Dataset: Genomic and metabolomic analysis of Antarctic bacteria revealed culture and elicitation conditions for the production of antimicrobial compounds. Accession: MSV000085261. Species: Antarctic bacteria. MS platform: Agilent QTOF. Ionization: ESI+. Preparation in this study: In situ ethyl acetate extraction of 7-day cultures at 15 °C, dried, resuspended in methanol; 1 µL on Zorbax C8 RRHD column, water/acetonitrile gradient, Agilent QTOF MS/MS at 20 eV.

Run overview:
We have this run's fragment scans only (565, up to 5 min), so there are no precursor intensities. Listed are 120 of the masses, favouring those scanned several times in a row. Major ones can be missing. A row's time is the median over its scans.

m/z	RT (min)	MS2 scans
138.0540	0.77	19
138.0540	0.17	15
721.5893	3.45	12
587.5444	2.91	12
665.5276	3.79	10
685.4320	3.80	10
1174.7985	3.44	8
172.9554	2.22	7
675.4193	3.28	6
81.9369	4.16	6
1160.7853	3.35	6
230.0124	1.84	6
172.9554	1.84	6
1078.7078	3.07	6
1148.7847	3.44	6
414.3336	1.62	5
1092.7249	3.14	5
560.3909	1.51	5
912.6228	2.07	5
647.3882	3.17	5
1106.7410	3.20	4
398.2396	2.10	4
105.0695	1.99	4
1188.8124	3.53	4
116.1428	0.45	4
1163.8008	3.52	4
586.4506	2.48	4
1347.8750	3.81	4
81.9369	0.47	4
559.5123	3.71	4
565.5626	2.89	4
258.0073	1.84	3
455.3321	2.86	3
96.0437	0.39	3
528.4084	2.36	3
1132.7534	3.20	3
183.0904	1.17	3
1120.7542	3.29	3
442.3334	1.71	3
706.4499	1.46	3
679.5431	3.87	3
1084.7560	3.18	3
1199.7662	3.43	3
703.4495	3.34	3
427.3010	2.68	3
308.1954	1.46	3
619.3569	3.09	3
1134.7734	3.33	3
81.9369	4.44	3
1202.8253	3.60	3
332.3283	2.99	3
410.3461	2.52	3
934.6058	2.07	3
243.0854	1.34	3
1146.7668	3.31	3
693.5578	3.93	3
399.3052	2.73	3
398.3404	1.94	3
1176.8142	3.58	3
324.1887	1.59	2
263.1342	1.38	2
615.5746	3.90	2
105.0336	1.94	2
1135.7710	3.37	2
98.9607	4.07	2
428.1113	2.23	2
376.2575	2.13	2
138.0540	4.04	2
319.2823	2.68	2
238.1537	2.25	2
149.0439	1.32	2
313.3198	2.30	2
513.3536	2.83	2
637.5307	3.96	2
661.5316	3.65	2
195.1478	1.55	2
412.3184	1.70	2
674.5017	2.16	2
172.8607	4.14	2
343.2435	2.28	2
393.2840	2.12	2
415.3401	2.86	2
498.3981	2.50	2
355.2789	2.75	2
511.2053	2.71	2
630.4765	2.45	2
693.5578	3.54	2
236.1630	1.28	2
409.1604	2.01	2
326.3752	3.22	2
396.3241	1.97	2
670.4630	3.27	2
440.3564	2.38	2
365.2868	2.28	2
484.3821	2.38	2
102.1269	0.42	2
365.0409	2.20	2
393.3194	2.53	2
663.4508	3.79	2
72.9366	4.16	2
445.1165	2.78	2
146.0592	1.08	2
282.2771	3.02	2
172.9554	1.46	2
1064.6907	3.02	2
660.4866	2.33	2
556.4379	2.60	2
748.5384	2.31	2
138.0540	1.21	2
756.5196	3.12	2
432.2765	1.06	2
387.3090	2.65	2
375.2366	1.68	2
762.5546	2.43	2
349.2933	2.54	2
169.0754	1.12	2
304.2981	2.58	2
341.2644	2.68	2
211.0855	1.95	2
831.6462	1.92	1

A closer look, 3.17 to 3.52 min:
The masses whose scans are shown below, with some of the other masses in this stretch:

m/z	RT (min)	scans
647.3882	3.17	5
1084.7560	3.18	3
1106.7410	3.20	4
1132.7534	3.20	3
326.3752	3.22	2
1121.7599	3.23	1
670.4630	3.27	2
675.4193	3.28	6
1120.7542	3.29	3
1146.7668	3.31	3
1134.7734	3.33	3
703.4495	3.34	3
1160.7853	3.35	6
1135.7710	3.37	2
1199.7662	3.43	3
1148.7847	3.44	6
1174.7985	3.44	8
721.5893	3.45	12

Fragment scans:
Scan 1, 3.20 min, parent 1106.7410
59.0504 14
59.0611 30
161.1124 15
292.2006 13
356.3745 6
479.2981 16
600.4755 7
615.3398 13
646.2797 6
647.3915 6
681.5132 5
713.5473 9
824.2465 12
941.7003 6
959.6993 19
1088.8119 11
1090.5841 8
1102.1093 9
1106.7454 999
By mass alone: 59.0611 C2H7N2+, 59.0504 C3H7O+.

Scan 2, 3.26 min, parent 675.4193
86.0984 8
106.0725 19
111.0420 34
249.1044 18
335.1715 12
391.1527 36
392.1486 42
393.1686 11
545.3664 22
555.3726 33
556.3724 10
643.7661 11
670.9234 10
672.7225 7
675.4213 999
Tentative composition C40H60NaO7+. This scan alone may not settle the call.

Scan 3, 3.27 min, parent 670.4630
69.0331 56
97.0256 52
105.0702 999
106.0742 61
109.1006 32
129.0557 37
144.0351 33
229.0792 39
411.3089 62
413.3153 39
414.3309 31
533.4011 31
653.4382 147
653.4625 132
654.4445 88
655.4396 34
C40H64NO7+; most likely C40H60O7 as [M+NH4]+. No structure assigned.
Peaks:
- 69.0331 C4H5O+
- 105.0702 C8H9+
- 411.3089 C24H43O5+
- 653.4382 C40H61O7+
Structure candidates for C40H60O7 [M+NH4]+, most likely first:
- CCCCCCCCCCCCCCCCCC(=O)OCC(O)C1OC(c2ccc(C)cc2)OC2COC(c3ccc(C)cc3)OC21, p=48%
- other, p=52%

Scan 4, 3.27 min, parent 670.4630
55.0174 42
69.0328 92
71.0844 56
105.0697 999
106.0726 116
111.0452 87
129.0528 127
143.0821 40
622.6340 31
C40H64NO7+; most likely C40H60O7 as [M+NH4]+. No structure assigned. This scan alone may not settle the call.
Peaks:
- 55.0174 C3H3O+
- 69.0328 C4H5O+
- 71.0844 C5H11+
- 105.0697 C8H9+
- 111.0452 C6H7O2+
- 129.0528 C6H9O3+
Structure candidates for C40H60O7 [M+NH4]+, most likely first:
- CCCCCCCCCCCCCCCCCC(=O)OCC(O)C1OC(c2ccc(C)cc2)OC2COC(c3ccc(C)cc3)OC21, p=35%
- other, p=65%

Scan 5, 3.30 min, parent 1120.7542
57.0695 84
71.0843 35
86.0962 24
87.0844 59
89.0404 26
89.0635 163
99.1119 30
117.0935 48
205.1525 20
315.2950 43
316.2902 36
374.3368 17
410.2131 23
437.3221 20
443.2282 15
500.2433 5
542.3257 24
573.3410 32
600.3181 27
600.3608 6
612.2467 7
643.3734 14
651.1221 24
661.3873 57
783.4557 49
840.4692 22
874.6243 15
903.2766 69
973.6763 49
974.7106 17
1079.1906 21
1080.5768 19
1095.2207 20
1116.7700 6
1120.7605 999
By mass alone: 86.0962 C5H12N+, 71.0843 C5H11+, 57.0695 C4H9+.

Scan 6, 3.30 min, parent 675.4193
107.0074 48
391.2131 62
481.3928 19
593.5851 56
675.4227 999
Comes out with scan 3, and the two masses fit one molecule, C40H60O7, as [M+NH4]+ there and [M+Na]+ here. So this ion is probably C40H60NaO7+.

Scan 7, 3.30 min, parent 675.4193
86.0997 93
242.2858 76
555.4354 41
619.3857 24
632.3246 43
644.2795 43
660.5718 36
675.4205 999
Comes out with scan 3, and the two masses fit one molecule, C40H60O7, as [M+NH4]+ there and [M+Na]+ here. That would make the ion C40H60NaO7+.

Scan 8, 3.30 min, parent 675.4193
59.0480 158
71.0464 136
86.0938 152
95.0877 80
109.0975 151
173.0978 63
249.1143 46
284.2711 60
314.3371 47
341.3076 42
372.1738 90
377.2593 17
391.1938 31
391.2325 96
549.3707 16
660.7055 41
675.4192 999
Appears at about the same time as scan 3, and the two masses fit one molecule, C40H60O7, as [M+NH4]+ there and [M+Na]+ here. So this ion is probably C40H60NaO7+.

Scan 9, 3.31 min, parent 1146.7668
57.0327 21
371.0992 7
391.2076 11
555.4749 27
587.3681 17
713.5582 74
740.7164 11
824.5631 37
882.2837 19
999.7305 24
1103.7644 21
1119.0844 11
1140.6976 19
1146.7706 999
Precursor loses HNCO to 1103.7644. By mass alone: 57.0327 C3H5O+.

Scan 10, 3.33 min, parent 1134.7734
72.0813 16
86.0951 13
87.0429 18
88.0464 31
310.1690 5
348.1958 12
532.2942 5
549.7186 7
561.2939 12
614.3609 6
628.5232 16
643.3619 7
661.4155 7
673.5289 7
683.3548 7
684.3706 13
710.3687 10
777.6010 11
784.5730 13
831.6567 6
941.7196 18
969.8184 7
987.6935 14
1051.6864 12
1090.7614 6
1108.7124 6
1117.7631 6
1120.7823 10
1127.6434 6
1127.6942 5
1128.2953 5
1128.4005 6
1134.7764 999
By mass alone: 87.0429 C4H7O2+, 86.0951 C5H12N+, 72.0813 C4H10N+. Possible markers: 86.0951 (leucine or isoleucine immonium).

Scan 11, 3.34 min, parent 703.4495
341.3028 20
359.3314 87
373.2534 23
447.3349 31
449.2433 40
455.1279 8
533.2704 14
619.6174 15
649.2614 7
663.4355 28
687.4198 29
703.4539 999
C42H64NaO7+; most likely C42H64O7 as [M+Na]+. No structure assigned. This scan alone may not settle the call.
Peaks:
- 341.3028 C21H41O3+
- 359.3314 C25H43O+
- 687.4198 C41H60NaO7+
- 703.4539 C42H64NaO7+ precursor
Structure candidates for C42H64O7 [M+Na]+, most likely first:
- CCCCCCCCCCCCCCCCCC(=O)OCC(O)C1OC(c2ccc(C)c(C)c2)OC2COC(c3ccc(C)c(C)c3)OC21, p=35%
- other, p=65%

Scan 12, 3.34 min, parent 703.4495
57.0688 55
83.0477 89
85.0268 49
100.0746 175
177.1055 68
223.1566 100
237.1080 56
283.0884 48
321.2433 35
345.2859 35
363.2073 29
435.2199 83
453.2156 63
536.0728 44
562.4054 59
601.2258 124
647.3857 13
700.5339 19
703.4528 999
Tentative composition C42H64NaO7+. This scan alone may not settle the call.

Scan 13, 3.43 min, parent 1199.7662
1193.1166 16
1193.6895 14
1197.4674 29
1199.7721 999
Tentative composition C73H108NaO12+. This scan alone may not settle the call.

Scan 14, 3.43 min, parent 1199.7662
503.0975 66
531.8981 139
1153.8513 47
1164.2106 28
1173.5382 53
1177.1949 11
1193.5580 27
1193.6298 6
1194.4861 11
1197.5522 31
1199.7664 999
Tentative composition C73H108NaO12+. This scan alone may not settle the call.

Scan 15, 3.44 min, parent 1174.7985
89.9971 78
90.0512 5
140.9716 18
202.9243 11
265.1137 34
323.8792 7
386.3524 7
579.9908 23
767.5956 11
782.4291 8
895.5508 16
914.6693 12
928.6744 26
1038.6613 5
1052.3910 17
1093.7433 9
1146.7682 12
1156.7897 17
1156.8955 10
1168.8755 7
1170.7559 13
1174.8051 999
Precursor loses H2O to 1156.7897, C2H4 to 1146.7682.

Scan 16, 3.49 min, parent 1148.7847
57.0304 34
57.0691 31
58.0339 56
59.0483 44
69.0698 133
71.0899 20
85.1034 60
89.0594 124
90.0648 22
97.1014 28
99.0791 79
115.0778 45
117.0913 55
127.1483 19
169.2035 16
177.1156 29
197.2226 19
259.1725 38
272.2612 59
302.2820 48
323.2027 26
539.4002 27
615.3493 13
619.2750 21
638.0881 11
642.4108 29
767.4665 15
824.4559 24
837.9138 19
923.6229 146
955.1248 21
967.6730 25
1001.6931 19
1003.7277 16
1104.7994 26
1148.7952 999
Precursor loses CO2 to 1104.7994. By mass alone: 127.1483 C9H19+, 97.1014 C7H13+, 89.0594 C4H9O2+, 69.0698 C5H9+, 59.0483 C3H7O+, 57.0691 C4H9+. Possible markers: 89.0594 (polyethylene glycol unit).

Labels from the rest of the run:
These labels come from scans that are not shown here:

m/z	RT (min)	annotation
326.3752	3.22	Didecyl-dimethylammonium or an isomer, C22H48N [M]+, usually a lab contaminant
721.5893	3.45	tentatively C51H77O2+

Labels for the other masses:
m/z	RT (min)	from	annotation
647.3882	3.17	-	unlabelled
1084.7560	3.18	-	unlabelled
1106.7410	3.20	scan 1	unlabelled
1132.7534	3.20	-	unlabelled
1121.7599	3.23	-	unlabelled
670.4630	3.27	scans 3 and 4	probably C40H60O7 [M+NH4]+
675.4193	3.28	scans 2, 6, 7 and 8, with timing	probably [M+Na]+ of the molecule that gives 670.4630 (C40H60O7)
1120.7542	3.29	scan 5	unlabelled
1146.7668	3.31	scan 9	unlabelled
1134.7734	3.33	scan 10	unlabelled
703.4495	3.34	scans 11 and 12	probably C42H64O7 [M+Na]+
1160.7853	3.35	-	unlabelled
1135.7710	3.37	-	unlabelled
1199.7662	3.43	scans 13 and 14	tentatively C73H108NaO12+
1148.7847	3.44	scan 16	unlabelled
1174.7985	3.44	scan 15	unlabelled

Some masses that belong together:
- At 3.27 min, 2 masses probably come from one molecule, C40H60O7: 670.4630 [M+NH4]+ and 675.4193 [M+Na]+.